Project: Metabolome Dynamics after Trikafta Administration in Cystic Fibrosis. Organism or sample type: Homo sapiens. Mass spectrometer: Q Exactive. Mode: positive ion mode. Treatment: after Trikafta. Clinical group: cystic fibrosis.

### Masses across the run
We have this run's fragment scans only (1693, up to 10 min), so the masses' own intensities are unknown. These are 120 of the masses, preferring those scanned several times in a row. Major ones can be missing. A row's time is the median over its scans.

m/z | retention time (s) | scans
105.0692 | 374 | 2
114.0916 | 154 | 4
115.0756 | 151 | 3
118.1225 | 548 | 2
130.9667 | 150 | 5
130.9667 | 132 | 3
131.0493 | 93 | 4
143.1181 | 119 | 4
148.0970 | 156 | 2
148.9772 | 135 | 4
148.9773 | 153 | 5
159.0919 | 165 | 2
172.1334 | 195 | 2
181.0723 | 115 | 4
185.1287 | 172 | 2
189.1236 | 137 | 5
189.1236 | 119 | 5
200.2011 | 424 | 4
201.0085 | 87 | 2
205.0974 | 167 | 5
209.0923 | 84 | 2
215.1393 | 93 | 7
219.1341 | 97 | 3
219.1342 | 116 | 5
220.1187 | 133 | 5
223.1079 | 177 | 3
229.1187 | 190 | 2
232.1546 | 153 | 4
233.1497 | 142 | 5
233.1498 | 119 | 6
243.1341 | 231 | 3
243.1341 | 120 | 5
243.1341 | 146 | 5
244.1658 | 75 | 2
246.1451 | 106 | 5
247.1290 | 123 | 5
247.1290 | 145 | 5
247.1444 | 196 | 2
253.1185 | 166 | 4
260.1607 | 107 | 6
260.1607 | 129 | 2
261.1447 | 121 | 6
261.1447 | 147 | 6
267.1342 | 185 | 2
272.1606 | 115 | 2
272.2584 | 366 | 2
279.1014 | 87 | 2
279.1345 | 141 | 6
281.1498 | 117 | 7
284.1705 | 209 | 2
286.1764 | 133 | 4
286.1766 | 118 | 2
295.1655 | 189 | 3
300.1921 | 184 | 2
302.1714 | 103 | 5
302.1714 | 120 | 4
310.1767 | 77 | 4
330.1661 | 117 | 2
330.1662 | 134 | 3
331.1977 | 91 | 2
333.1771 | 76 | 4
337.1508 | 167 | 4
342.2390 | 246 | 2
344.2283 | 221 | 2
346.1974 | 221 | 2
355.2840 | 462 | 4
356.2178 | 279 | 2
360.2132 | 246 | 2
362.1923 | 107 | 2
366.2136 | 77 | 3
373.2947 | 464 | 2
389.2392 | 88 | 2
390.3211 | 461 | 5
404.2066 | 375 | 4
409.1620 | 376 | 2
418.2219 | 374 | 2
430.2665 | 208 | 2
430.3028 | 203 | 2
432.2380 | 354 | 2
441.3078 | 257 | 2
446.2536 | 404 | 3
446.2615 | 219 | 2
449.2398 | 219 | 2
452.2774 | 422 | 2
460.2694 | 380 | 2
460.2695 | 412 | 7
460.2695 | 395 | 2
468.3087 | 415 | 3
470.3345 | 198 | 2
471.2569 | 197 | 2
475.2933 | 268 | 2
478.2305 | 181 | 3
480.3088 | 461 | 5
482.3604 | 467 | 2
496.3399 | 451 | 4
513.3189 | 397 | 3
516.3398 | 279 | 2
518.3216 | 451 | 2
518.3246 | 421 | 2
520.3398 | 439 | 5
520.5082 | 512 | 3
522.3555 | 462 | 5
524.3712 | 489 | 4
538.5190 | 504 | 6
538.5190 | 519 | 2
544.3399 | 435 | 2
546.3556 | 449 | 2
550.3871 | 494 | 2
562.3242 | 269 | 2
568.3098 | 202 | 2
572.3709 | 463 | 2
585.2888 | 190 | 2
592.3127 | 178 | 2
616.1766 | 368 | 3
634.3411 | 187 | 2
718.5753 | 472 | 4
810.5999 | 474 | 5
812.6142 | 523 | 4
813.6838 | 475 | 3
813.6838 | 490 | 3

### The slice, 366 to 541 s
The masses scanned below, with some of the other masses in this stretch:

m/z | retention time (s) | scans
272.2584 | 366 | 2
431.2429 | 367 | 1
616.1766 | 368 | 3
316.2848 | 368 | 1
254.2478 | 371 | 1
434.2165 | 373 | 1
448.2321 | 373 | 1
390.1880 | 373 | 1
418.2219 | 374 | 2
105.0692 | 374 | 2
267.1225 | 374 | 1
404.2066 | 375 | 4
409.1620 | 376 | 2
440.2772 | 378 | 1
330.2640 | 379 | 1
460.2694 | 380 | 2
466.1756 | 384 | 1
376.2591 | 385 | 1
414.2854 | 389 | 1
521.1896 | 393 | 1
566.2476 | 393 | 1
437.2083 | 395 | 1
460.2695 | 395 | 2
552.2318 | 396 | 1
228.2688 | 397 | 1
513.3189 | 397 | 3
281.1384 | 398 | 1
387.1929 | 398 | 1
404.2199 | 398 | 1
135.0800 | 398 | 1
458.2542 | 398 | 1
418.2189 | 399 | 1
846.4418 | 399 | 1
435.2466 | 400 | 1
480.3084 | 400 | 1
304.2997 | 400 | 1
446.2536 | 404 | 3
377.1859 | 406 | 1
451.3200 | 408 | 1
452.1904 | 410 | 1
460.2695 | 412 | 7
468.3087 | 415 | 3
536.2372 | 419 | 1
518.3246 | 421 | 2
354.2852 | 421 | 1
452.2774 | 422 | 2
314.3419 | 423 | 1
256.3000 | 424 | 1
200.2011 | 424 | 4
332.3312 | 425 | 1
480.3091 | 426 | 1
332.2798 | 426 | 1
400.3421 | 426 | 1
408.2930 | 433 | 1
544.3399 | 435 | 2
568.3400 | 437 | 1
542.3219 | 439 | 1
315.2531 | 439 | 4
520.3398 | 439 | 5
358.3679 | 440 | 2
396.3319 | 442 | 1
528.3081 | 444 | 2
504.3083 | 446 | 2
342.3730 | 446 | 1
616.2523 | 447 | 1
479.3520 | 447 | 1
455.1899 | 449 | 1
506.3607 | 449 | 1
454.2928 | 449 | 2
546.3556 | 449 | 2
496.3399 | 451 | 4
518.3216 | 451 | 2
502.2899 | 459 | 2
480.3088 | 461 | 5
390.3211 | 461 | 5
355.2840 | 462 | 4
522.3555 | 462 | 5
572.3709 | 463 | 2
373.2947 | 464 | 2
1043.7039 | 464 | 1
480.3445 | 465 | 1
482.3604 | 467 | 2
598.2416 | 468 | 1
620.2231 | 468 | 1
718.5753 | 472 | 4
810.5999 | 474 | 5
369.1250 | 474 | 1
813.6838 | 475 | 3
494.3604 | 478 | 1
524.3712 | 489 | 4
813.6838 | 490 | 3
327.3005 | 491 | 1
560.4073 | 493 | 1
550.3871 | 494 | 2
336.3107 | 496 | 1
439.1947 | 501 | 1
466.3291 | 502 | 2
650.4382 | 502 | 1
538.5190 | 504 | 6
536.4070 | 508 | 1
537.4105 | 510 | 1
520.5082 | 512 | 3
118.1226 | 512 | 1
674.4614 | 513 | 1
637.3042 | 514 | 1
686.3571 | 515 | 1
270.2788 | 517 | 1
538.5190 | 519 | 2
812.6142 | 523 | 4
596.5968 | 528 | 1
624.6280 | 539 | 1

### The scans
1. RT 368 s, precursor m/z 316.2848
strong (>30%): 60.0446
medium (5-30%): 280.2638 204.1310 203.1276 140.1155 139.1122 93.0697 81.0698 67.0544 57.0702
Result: The ion is C18H38NO3+. Confidence 1.00.
Candidates for C18H37NO3 [M+H]+, with the chance of each: Prosopine, CC(O)CCCCCCCCCCC1CCC(O)C(CO)N1 (0.11) | other (0.89)
Fragment ions: 57.0702 C4H9+ | 60.0446 C2H6NO+ | 67.0544 C5H7+ | 81.0698 C6H9+ | 93.0697 C7H9+ | 139.1122 C9H15O+ | 280.2638 C18H34NO+ (2 H2O lost)

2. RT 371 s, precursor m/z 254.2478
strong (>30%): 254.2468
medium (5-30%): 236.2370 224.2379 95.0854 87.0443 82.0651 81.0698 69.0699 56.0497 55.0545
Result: The ion is C16H32NO+. Confidence 0.99.
Fragment ions: 55.0545 C4H7+ | 56.0497 C3H6N+ | 69.0699 C5H9+ | 81.0698 C6H9+ | 82.0651 C5H8N+ | 95.0854 C7H11+ | 224.2379 C15H30N+ (CH2O lost) | 236.2370 C16H30N+ (H2O lost) | 254.2468 precursor

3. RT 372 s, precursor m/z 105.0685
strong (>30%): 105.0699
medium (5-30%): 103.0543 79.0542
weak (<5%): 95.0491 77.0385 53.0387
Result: The ion is C8H9+. Confidence 0.92.
Fragment ions: 53.0387 C4H5+ (C4H4 lost) | 77.0385 C6H5+ (C2H4 lost) | 79.0542 C6H7+ (C2H2 lost) | 105.0699 precursor

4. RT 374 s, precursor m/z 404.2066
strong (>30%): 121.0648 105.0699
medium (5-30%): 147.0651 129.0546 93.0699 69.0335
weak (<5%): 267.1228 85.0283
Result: C22H30NO6+; most likely C22H26O6 as [M+NH4]+. No structure assigned. Confidence 0.97.
Candidates for C22H26O6 [M+NH4]+, with the chance of each: Cc1ccc(C2OC3COC(c4ccc(C)cc4)OC3C(C(O)CO)O2)cc1 (0.47) | Cc1ccc(C2OCC(C(O)C(O)C3COC(c4ccc(C)cc4)O3)O2)cc1 (0.09) | Cc1ccccc1C1OC2COC(c3ccccc3C)OC2C(C(O)CO)O1 (0.04) | Cc1ccc(C2OCC(C3OC(c4ccc(C)cc4)OC3C(O)CO)O2)cc1 (0.03) | other (0.37)
Fragment ions: 69.0335 C4H5O+ | 85.0283 C4H5O2+ | 93.0699 C7H9+ | 105.0699 C8H9+ | 121.0648 C8H9O+ | 129.0546 C6H9O3+ | 147.0651 C6H11O4+ | 267.1228 C14H19O5+

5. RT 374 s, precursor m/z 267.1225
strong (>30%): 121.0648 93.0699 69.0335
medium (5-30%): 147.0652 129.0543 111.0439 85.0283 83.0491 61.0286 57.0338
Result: The ion is C14H19O5+. Confidence 1.00.
Candidates for C14H20O6 [M+H-H2O]+, with the chance of each: Cc1ccc(C2OC(CO)C(O)C(C(O)CO)O2)cc1 (0.06) | Cc1ccc(C2OCC(O)C(C(O)C(O)CO)O2)cc1 (0.06) | other (0.88)
Fragment ions: 57.0338 C3H5O+ | 61.0286 C2H5O2+ | 69.0335 C4H5O+ | 83.0491 C5H7O+ | 85.0283 C4H5O2+ | 93.0699 C7H9+ | 111.0439 C6H7O2+ | 121.0648 C8H9O+ | 129.0543 C6H9O3+ | 147.0652 C6H11O4+

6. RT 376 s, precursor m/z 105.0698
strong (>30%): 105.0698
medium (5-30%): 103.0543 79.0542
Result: The ion is C8H9+. Confidence 1.00.
Candidates for C8H10O [M+H-H2O]+, with the chance of each: 1-Phenylethanol, CC(O)c1ccccc1 (0.50) | 1-ethenylcyclohexa-2,4-dien-1-ol, C=CC1(O)C=CC=CC1 (0.04) | other (0.46)
Fragment ions: 79.0542 C6H7+ (C2H2 lost) | 105.0698 precursor

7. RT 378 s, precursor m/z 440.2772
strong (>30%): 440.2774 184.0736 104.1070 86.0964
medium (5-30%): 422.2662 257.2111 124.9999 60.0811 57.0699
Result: Level 3: LPC 12:0 | C20H42NO7P | [M+H]+.
Fragment ions: 57.0699 C4H9+ | 60.0811 C3H10N+ | 86.0964 C5H12N+ | 104.1070 C5H14NO+ | 124.9999 C2H6O4P+ | 184.0736 C5H15NO4P+ | 257.2111 C15H29O3+ | 422.2662 C20H41NO6P+ (H2O lost) | 440.2774 precursor

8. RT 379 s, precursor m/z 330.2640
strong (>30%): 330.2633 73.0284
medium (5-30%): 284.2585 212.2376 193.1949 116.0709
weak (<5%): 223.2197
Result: The ion is C18H36NO4+. Confidence 0.97.
Fragment ions: 73.0284 C3H5O2+ | 116.0709 C5H10NO2+ | 193.1949 C14H25+ | 212.2376 C14H30N+ | 284.2585 C17H34NO2+ (CH2O2 lost) | 330.2633 precursor

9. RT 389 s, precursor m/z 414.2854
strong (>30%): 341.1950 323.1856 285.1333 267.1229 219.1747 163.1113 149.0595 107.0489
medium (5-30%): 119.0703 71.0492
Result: The ion is C22H40NO6+. Confidence 0.99.
Fragment ions: 71.0492 C4H7O+ | 107.0489 C7H7O+ | 119.0703 C5H11O3+ | 149.0595 C9H9O2+ | 163.1113 C11H15O+ | 219.1747 C15H23O+ | 285.1333 C14H21O6+ | 341.1950 C18H29O6+ (C4H11N lost)

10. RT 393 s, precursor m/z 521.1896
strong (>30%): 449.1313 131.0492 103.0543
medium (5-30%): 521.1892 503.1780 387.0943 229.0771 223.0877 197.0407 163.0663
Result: [M+H]+, C26H27F3N2O6, CC(C)(CO)c1cc2cc(NC(=O)C3(c4ccc5c(c4)OC(F)(F)O5)CC3)c(F)cc2n1CC(O)CO, Tezacaftor [level 2].
Fragment ions: 103.0543 C8H7+ | 131.0492 C9H7O+ | 163.0663 C9H8FN2+ | 223.0877 C11H12FN2O2+ | 229.0771 C13H10FN2O+ | 449.1313 C22H20F3N2O5+ (C4H8O lost) | 503.1780 C26H26F3N2O5+ (H2O lost) | 521.1892 precursor

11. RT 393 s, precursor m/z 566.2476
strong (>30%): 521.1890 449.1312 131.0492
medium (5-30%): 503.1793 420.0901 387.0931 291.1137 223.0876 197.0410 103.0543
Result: C28H35F3N3O6+; most likely C28H34F3N3O6 as [M+H]+. No structure assigned. Confidence 0.94. Class: Indoles and derivatives.
Fragment ions: 103.0543 C8H7+ | 131.0492 C9H7O+ | 197.0410 C10H7F2O2+ | 223.0876 C11H12FN2O2+ | 449.1312 C22H20F3N2O5+ | 503.1793 C26H26F3N2O5+ | 521.1890 C26H28F3N2O6+ (C2H7N lost)

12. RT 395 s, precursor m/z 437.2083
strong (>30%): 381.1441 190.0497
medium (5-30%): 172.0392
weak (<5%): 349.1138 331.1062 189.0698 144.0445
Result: Candidate ion formulas, none certain: C25H29N2O5+ 0.14.

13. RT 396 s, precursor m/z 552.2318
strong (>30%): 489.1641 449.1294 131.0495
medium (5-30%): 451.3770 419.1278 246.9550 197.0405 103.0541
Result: C27H33F3N3O6+; most likely C27H29F3N2O6 as [M+NH4]+. No structure assigned. Confidence 0.73.
Candidates for C27H29F3N2O6 [M+NH4]+, with the chance of each: CC(C)(CO)c1cc2cc(NC(=O)C3(c4ccc5c(c4)OC(F)(F)O5)CC3)c(F)cc2n1CC(O)CCO (0.22) | CC(C)(CO)c1cc2cc(NC(=O)C3(c4ccc5c(c4)OC(F)(F)O5)CC3)c(F)cc2n1CC(CO)CO (0.09) | COCC(C)(C)c1cc2cc(NC(=O)C3(c4ccc5c(c4)OC(F)(F)O5)CC3)c(F)cc2n1CC(O)CO (0.09) | CC(C)(CCO)c1cc2cc(NC(=O)C3(c4ccc5c(c4)OC(F)(F)O5)CC3)c(F)cc2n1CC(O)CO (0.08) | COCC(O)Cn1c(C(C)(C)CO)cc2cc(NC(=O)C3(c4ccc5c(c4)OC(F)(F)O5)CC3)c(F)cc21 (0.05) | other (0.47)
Fragment ions: 103.0541 C8H7+ | 489.1641 C25H24F3N2O5+

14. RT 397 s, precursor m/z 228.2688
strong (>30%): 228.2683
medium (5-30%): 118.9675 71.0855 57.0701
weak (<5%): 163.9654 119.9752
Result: The ion is C15H34N+. Confidence 1.00. Class: Organonitrogen compounds.
Fragment ions: 57.0701 C4H9+ | 71.0855 C5H11+ | 228.2683 precursor

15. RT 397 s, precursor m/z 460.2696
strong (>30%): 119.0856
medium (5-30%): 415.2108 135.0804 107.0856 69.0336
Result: Formula only (level 4): ion C26H38NO6+; adduct uncertain.
Fragment ions: 69.0336 C4H5O+ | 107.0856 C8H11+ | 119.0856 C9H11+ | 135.0804 C9H11O+ | 415.2108 C24H31O6+ (C2H7N lost)

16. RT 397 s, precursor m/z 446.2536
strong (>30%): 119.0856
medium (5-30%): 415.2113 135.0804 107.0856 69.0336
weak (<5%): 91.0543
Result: The ion is C25H36NO6+. Confidence 1.00.
Fragment ions: 69.0336 C4H5O+ | 91.0543 C7H7+ | 107.0856 C8H11+ | 119.0856 C9H11+ | 135.0804 C9H11O+ | 415.2113 C24H31O6+ (CH5N lost)

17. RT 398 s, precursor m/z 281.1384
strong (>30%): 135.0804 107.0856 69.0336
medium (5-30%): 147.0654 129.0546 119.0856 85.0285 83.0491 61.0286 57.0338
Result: The ion is C15H21O5+. Confidence 1.00.
Candidates for C15H22O6 [M+H-H2O]+, with the chance of each: Cc1ccc(C2OC(CO)C(O)C(C(O)CO)O2)cc1C (0.27) | Cc1ccc(C2OCC(O)C(C(O)C(O)CO)O2)cc1C (0.09) | Cc1ccc(C2OCC(O)C(C(O)C(O)CO)O2)c(C)c1 (0.07) | other (0.57)
Fragment ions: 57.0338 C3H5O+ | 61.0286 C2H5O2+ | 69.0336 C4H5O+ | 83.0491 C5H7O+ | 85.0285 C4H5O2+ | 107.0856 C8H11+ | 119.0856 C9H11+ | 129.0546 C6H9O3+ | 135.0804 C9H11O+ | 147.0654 C6H11O4+

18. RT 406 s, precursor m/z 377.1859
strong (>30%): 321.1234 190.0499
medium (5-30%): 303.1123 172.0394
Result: C23H25N2O3+ fits the precursor's mass; [M+H]+ of C23H24N2O3. Structure not assigned.
Fragment ions: 172.0394 C10H6NO2+ | 190.0499 C10H8NO3+ | 303.1123 C19H15N2O2+ (C4H10O lost) | 321.1234 C19H17N2O3+ (C4H8 lost)

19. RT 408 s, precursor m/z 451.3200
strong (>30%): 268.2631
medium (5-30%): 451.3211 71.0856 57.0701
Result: C22H47N2O5S+; most likely C22H46N2O5S as [M+H]+. No structure assigned. Confidence 0.76.
Candidates for C22H46N2O5S [M+H]+, with the chance of each: CCCCCCCCCCCCCC(=O)NCCC[N+](C)(C)CC(O)CS(=O)(=O)[O-] (0.49) | other (0.51)
Fragment ions: 57.0701 C4H9+ | 71.0856 C5H11+ | 268.2631 C17H34NO+ | 451.3211 precursor

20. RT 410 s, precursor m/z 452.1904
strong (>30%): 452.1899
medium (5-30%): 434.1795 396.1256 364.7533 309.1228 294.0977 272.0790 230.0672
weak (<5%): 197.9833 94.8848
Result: Tentative composition C21H27N5NaO5+. Confidence 0.50.
Fragment ions: 230.0672 C10H8N5O2+ | 272.0790 C15H11N3NaO+ | 294.0977 C15H12N5O2+ | 309.1228 C18H17N2O3+ | 434.1795 C21H25N5NaO4+ (H2O lost) | 452.1899 precursor

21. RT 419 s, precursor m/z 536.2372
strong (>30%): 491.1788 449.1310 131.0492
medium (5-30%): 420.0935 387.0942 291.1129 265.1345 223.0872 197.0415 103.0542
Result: Candidate ion formulas, none certain: C27H35N3NaO7+ 0.35. Neutral losses: C2H7N to 491.1788. Fragments with one fitting formula: 103.0542 C8H7+.

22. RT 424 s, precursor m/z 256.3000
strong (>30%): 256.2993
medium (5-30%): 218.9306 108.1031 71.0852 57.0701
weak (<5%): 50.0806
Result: The ion is C17H38N+. Confidence 1.00. Class: Organonitrogen compounds.
Fragment ions: 57.0701 C4H9+ | 71.0852 C5H11+ | 256.2993 precursor

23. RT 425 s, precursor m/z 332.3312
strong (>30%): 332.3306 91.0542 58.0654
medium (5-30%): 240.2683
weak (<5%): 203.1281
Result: The ion is C23H42N+. Confidence 1.00. Class: Benzene and substituted derivatives.
Fragment ions: 58.0654 C3H8N+ | 91.0542 C7H7+ | 240.2683 C16H34N+ (C7H8 lost) | 332.3306 precursor

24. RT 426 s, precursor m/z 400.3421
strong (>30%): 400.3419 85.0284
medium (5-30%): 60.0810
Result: The ion is C23H46NO4+. Confidence 1.00. Class: Fatty Acyls.
Fragment ions: 60.0810 C3H10N+ | 85.0284 C4H5O2+ | 400.3419 precursor

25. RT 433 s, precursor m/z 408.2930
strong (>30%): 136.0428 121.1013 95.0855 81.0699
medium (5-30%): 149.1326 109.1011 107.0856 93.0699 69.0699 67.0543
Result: C24H42NO2S+; most likely C24H41NO2S as [M+H]+. No structure assigned. Confidence 0.98. Class: Prenol lipids.
Candidates for C24H41NO2S [M+H]+, with the chance of each: COC(=O)C(N)CSCC=C(C)CCC=C(C)CCC=C(C)CCC=C(C)C (0.37) | COC(=O)C(CS)NCC=C(C)CCC=C(C)CCC=C(C)CCC=C(C)C (0.04) | COC(=O)C(N)CSC(C=C(C)CCC=C(C)C)CC=C(C)CCC=C(C)C (0.03) | other (0.56)
Fragment ions: 67.0543 C5H7+ | 69.0699 C5H9+ | 81.0699 C6H9+ | 93.0699 C7H9+ | 95.0855 C7H11+ | 107.0856 C8H11+ | 109.1011 C8H13+ | 121.1013 C9H13+ | 136.0428 C4H10NO2S+ | 149.1326 C11H17+

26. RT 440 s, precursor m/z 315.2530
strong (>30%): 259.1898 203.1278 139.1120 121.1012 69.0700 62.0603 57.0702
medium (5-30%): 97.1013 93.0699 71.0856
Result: C18H35O4+; most likely C18H34O4 as [M+H]+. No structure assigned. Confidence 0.95. Class: Fatty Acyls.
Candidates for C18H34O4 [M+H]+, with the chance of each: 10-(2-ethylhexoxy)-10-oxodecanoic acid, CCCCC(CC)COC(=O)CCCCCCCCC(=O)O (0.13) | Dibutyl sebacate, CCCCOC(=O)CCCCCCCCC(=O)OCCCC (0.10) | 10-octoxy-10-oxodecanoic acid, CCCCCCCCOC(=O)CCCCCCCCC(=O)O (0.05) | other (0.72)
Fragment ions: 57.0702 C4H9+ | 69.0700 C5H9+ | 71.0856 C5H11+ | 93.0699 C7H9+ | 97.1013 C7H13+ | 121.1012 C9H13+ | 139.1120 C9H15O+ | 203.1278 C10H19O4+ | 259.1898 C14H27O4+ (C4H8 lost)

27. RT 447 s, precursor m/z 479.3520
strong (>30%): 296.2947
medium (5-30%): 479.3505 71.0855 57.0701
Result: Tentative composition C24H51N2O5S+. Confidence 0.69.
Candidates for C24H50N2O5S [M+H]+, with the chance of each: CCCCCCCCCCCCCCCC(=O)NCCC[N+](C)(C)CC(O)CS(=O)(=O)[O-] (0.44) | other (0.56)
Fragment ions: 57.0701 C4H9+ | 71.0855 C5H11+ | 296.2947 C19H38NO+ | 479.3505 precursor

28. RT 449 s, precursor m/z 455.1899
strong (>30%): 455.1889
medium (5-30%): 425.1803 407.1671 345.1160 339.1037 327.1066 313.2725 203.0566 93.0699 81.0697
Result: Neutral losses: CH2O to 425.1803. Fragments with one fitting formula: 93.0699 C7H9+, 81.0697 C6H9+.

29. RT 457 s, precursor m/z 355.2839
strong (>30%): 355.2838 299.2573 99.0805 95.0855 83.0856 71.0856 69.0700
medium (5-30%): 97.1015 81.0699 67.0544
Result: The ion is C21H39O4+. Confidence 1.00.
Fragment ions: 67.0544 C5H7+ | 69.0700 C5H9+ | 71.0856 C5H11+ | 81.0699 C6H9+ | 83.0856 C6H11+ | 95.0855 C7H11+ | 97.1015 C7H13+ | 99.0805 C6H11O+ | 299.2573 C18H35O3+ (C3H4O lost) | 355.2838 precursor

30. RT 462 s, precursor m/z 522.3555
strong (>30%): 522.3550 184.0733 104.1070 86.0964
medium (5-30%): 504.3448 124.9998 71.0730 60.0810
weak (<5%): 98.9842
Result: lysophosphatidylcholine; LPC 18:1; C26H52NO7P; [M+H]+. The chain is known only by its carbons and double bonds.
Fragment ions: 60.0810 C3H10N+ | 86.0964 C5H12N+ | 98.9842 H4O4P+ | 104.1070 C5H14NO+ | 124.9998 C2H6O4P+ | 184.0733 C5H15NO4P+ | 504.3448 C26H51NO6P+ (H2O lost) | 522.3550 precursor

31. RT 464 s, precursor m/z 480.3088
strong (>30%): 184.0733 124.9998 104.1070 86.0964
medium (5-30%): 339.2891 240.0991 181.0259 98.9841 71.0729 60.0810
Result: The ion is C23H47NO7P+. Confidence 1.00. Class: Glycerophospholipids.
Fragment ions: 60.0810 C3H10N+ | 86.0964 C5H12N+ | 98.9841 H4O4P+ | 104.1070 C5H14NO+ | 124.9998 C2H6O4P+ | 181.0259 C5H10O5P+ | 184.0733 C5H15NO4P+ | 240.0991 C8H19NO5P+ | 339.2891 C21H39O3+

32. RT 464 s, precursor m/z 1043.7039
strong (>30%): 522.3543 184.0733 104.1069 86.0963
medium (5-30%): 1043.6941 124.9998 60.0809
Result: Appears at about the same time as scan 30, and the two masses fit one molecule, C26H52NO7P, as [M+H]+ there and [2M+H]+ here. The ion is then C52H105N2O14P2+.
Fragment ions: 60.0809 C3H10N+ | 86.0963 C5H12N+ | 104.1069 C5H14NO+ | 124.9998 C2H6O4P+ | 184.0733 C5H15NO4P+ | 1043.6941 precursor

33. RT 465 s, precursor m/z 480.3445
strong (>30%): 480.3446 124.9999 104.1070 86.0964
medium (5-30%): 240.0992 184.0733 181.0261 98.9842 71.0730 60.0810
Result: The ion is C24H51NO6P+. Confidence 1.00. Class: Glycerophospholipids.
Fragment ions: 60.0810 C3H10N+ | 86.0964 C5H12N+ | 98.9842 H4O4P+ | 104.1070 C5H14NO+ | 124.9999 C2H6O4P+ | 181.0261 C5H10O5P+ | 184.0733 C5H15NO4P+ | 240.0992 C8H19NO5P+ | 480.3446 precursor

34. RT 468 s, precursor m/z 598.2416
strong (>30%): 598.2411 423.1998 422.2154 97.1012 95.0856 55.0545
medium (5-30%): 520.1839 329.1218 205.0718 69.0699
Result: [M+H]+ of Elexacaftor (C26H34F3N7O4S); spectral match. c1c(S(=O)(=O)NC(=O)c2ccc(-n3ccc(OCC(C)(C)C(F)(F)F)n3)nc2N2CC(C)CC2(C)C)c(C)nn1C.
Fragment ions: 55.0545 C4H7+ | 69.0699 C5H9+ | 95.0856 C7H11+ | 97.1012 C7H13+ | 205.0718 C9H9N4O2+ | 520.1839 C24H28F2N5O4S+ (C2H7FN2 lost) | 598.2411 precursor

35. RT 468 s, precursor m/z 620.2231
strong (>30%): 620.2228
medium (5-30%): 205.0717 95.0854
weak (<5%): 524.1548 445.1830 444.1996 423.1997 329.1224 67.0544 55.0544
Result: Elutes with scan 34, and together they fit one molecule, C26H34F3N7O4S, as [M+H]+ there and [M+Na]+ here. Level 3: C26H34F3N7O4S | [M+Na]+ | Elexacaftor or isomer | Cc1nn(C)cc1S(=O)(=O)NC(=O)c1ccc(-n2ccc(OCC(C)(C)C(F)(F)F)n2)nc1N1CC(C)CC1(C)C.
Fragment ions: 55.0544 C4H7+ | 67.0544 C5H7+ | 95.0854 C7H11+ | 620.2228 precursor

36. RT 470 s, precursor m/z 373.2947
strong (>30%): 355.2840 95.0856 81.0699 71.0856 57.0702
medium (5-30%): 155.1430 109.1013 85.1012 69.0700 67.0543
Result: Lipid MG 18:1;O (C21H40O5, [M+H]+); chains and positions are not fixed. Confidence 0.91.
Fragment ions: 57.0702 C4H9+ | 67.0543 C5H7+ | 69.0700 C5H9+ | 71.0856 C5H11+ | 81.0699 C6H9+ | 85.1012 C6H13+ | 95.0856 C7H11+ | 109.1013 C8H13+ | 155.1430 C10H19O+ | 355.2840 C21H39O4+ (H2O lost)

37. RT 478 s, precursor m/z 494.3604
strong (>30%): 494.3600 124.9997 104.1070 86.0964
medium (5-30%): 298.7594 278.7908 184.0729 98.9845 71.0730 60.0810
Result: Lipid LPC O-17:1 (C25H52NO6P, [M+H]+); chains and positions are not fixed. Confidence 0.97.
Fragment ions: 60.0810 C3H10N+ | 86.0964 C5H12N+ | 98.9845 H4O4P+ | 104.1070 C5H14NO+ | 124.9997 C2H6O4P+ | 184.0729 C5H15NO4P+ | 494.3600 precursor

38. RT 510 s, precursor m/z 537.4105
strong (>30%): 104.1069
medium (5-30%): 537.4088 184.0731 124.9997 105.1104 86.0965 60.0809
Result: Probably LPC O-20:1, C28H58NO6P, as [M+H]+. What was isolated is the M+1 isotope of that ion. Confidence 0.84.

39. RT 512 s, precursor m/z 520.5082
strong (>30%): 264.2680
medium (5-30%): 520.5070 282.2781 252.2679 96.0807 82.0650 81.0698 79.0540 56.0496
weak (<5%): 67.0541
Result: Lipid: Cer 18:1;O2/16:0 (C34H67NO3, [M+H-H2O]+).
Fragment ions: 56.0496 C3H6N+ | 67.0541 C5H7+ | 79.0540 C6H7+ | 81.0698 C6H9+ | 82.0650 C5H8N+ | 96.0807 C6H10N+ | 252.2679 C17H34N+ | 264.2680 C18H34N+ | 282.2781 C18H36NO+ | 520.5070 precursor

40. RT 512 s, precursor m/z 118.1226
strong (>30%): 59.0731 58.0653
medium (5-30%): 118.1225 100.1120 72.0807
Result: [M+H]+ of C6H15NO, probably N,N-Diethylethanolamine, CCN(CC)CCO. Confidence 0.85.
Candidates for C6H15NO [M+H]+, with the chance of each: N,N-Diethylethanolamine, CCN(CC)CCO (0.85) | other (0.15)
Fragment ions: 58.0653 C3H8N+ (C3H8O lost) | 72.0807 C4H10N+ (C2H6O lost) | 100.1120 C6H14N+ (H2O lost) | 118.1225 precursor

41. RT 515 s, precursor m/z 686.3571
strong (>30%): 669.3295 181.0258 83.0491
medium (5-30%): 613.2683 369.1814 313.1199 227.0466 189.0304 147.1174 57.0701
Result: C34H58NO9P2+; most likely C34H54O9P2 as [M+NH4]+. No structure assigned. Confidence 0.76.
Fragment ions: 57.0701 C4H9+ | 83.0491 C5H7O+ | 147.1174 C11H15+ | 181.0258 C5H10O5P+ | 189.0304 C7H10O4P+ | 227.0466 C10H12O4P+ | 313.1199 C15H22O5P+ | 369.1814 C19H30O5P+ | 613.2683 C30H47O9P2+ (C4H11N lost) | 669.3295 C34H55O9P2+ (NH3 lost)

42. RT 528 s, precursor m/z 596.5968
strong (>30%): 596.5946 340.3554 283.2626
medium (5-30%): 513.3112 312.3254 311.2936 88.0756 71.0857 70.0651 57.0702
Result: The ion is C38H78NO3+. Confidence 1.00.
Fragment ions: 57.0702 C4H9+ | 71.0857 C5H11+ | 283.2626 C18H35O2+ | 311.2936 C20H39O2+ | 312.3254 C20H42NO+ | 596.5946 precursor

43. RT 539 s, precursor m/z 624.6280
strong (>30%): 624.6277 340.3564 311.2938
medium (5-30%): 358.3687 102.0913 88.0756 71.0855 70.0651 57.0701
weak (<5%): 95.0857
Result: The ion is C40H82NO3+. Confidence 0.99.
Candidates for C40H81NO3 [M+H]+, with the chance of each: 2-[2-hydroxyethyl(octadecyl)amino]ethyl octadecanoate, CCCCCCCCCCCCCCCCCCN(CCO)CCOC(=O)CCCCCCCCCCCCCCCCC (0.48) | other (0.52)
Fragment ions: 57.0701 C4H9+ | 70.0651 C4H8N+ | 71.0855 C5H11+ | 88.0756 C4H10NO+ | 95.0857 C7H11+ | 102.0913 C5H12NO+ | 311.2938 C20H39O2+ | 340.3564 C22H46NO+ | 358.3687 C22H48NO2+ | 624.6277 precursor

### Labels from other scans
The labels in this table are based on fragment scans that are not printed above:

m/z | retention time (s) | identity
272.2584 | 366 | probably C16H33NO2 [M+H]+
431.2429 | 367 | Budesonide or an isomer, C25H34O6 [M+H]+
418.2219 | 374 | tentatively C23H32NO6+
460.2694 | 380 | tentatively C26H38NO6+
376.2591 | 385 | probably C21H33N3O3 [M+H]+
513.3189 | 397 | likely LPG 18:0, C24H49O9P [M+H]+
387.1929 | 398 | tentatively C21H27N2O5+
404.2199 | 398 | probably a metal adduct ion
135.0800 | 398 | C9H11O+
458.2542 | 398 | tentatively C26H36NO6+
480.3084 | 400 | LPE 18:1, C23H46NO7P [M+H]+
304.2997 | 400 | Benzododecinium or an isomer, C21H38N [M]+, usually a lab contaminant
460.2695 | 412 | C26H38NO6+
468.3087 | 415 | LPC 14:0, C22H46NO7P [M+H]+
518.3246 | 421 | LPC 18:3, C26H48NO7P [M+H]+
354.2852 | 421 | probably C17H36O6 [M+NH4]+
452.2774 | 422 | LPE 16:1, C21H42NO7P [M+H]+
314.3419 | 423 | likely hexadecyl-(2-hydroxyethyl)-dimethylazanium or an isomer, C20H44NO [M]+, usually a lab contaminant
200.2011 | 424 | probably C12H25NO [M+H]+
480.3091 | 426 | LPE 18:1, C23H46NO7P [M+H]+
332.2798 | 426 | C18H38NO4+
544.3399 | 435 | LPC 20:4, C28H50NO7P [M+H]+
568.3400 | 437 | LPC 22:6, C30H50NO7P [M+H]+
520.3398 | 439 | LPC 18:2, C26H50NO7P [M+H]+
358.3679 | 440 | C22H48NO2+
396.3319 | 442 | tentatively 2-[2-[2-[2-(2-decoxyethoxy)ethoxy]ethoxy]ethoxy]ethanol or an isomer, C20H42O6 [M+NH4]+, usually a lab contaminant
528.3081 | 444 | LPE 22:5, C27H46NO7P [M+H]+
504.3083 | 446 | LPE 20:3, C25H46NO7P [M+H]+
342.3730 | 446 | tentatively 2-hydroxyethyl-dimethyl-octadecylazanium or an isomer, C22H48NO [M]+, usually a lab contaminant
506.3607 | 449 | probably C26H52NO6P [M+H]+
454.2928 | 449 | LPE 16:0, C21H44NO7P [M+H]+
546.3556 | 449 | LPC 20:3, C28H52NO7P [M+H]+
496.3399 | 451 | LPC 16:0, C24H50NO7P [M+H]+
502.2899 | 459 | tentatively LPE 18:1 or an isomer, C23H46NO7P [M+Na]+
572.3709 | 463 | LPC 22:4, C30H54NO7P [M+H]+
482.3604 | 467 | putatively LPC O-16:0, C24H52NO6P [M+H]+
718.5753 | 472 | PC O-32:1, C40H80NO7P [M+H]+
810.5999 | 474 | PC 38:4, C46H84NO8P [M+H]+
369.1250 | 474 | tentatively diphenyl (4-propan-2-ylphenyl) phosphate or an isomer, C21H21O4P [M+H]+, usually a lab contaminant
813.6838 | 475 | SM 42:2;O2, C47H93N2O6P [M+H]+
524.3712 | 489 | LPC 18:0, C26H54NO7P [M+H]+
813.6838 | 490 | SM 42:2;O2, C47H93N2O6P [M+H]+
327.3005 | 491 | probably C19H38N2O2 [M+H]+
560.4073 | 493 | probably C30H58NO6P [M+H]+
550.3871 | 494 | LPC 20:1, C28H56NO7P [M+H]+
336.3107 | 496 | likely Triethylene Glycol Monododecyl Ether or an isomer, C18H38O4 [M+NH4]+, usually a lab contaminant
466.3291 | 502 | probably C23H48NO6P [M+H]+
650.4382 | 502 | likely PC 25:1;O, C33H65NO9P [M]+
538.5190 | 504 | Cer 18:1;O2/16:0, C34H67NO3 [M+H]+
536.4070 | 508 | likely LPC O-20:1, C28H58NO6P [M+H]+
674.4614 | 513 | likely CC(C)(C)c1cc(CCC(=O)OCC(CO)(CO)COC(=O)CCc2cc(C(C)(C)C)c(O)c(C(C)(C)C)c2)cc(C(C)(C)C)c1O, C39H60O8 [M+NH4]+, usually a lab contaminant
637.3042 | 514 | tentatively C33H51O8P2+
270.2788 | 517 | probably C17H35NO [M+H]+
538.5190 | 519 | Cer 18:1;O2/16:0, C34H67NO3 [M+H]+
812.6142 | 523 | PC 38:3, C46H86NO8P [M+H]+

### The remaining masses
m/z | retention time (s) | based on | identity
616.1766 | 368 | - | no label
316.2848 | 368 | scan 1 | C18H38NO3+
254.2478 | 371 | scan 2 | C16H32NO+
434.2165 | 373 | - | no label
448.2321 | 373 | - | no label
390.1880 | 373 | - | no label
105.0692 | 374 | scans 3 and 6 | C8H9+
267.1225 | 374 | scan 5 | C14H19O5+
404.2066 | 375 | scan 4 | probably C22H26O6 [M+NH4]+
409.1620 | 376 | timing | probably [M+Na]+ of the molecule that gives 404.2066 (C22H26O6)
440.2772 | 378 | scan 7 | LPC 12:0, C20H42NO7P [M+H]+
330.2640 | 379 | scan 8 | C18H36NO4+
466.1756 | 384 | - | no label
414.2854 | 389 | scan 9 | C22H40NO6+
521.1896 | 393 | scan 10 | putatively Tezacaftor, C26H27F3N2O6 [M+H]+
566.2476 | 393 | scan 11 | probably C28H34F3N3O6 [M+H]+
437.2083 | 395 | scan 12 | no label
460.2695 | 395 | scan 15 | C26H38NO6+
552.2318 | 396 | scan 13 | probably C27H29F3N2O6 [M+NH4]+
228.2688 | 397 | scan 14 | C15H34N+
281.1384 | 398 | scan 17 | C15H21O5+
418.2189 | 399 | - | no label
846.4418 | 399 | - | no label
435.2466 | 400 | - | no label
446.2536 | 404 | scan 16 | C25H36NO6+
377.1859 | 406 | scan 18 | probably C23H24N2O3 [M+H]+
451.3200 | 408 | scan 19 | probably C22H46N2O5S [M+H]+
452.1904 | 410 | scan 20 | tentatively C21H27N5NaO5+
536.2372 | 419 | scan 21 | no label
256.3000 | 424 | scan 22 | C17H38N+
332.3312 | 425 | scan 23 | C23H42N+
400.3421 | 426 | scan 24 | C23H46NO4+
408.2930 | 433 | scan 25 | probably C24H41NO2S [M+H]+
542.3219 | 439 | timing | probably [M+Na]+ of the molecule that gives 520.3398 (LPC 18:2)
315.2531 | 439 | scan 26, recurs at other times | probably C18H34O4 [M+H]+ (perhaps background, or a peak's tail)
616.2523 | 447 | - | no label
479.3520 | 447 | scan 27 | tentatively C24H51N2O5S+
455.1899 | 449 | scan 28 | no label
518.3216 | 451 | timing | probably [M+Na]+ of the molecule that gives 496.3399 (LPC 16:0)
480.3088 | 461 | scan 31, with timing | probably [M+H]+ of the molecule that gives 502.2899 (tentatively LPE 18:1 or an isomer)
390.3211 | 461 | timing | probably [M+NH4]+ of the molecule that gives 373.2947 (MG 18:1;O)
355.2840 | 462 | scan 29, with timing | probably [M+H-H2O]+ of the molecule that gives 373.2947 (MG 18:1;O)
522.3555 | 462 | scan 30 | LPC 18:1, C26H52NO7P [M+H]+
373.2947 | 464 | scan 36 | MG 18:1;O, C21H40O5 [M+H]+
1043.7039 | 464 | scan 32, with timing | probably [2M+H]+ of the molecule that gives 522.3555 (LPC 18:1)
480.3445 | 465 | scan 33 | C24H51NO6P+
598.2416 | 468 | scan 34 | putatively Elexacaftor, C26H34F3N7O4S [M+H]+
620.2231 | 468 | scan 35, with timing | probably [M+Na]+ of the molecule that gives 598.2416 (putatively Elexacaftor)
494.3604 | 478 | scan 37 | LPC O-17:1, C25H52NO6P [M+H]+
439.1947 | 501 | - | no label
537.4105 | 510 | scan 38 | perhaps an isotope peak of C28H59NO6P+
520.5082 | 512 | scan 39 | Cer 18:1;O2/16:0, C34H67NO3 [M+H-H2O]+
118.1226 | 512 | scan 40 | likely N,N-Diethylethanolamine, C6H15NO [M+H]+, usually a lab contaminant
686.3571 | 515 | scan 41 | probably C34H54O9P2 [M+NH4]+
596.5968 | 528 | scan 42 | C38H78NO3+
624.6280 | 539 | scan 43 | C40H82NO3+

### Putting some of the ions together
- At 375 s, 2 masses probably come from one molecule, C22H26O6: 404.2066 [M+NH4]+ and 409.1620 [M+Na]+.
- At 439 s, 2 masses probably come from one molecule, LPC 18:2 (C26H50NO7P): 520.3398 [M+H]+ and 542.3219 [M+Na]+.
- At 451 s, 2 masses probably come from one molecule, LPC 16:0 (C24H50NO7P): 496.3399 [M+H]+ and 518.3216 [M+Na]+.
- At 459 s, 2 masses probably come from one molecule, tentatively LPE 18:1 or an isomer (C23H46NO7P): 502.2899 [M+Na]+ and 480.3088 [M+H]+.
- At 462 s, 2 masses probably come from one molecule, LPC 18:1 (C26H52NO7P): 522.3555 [M+H]+ and 1043.7039 [2M+H]+.
- At 464 s, 3 masses probably come from one molecule, MG 18:1;O (C21H40O5): 373.2947 [M+H]+, 390.3211 [M+NH4]+ and 355.2840 [M+H-H2O]+.
- At 468 s, 2 masses probably come from one molecule, putatively Elexacaftor (C26H34F3N7O4S): 598.2416 [M+H]+ and 620.2231 [M+Na]+.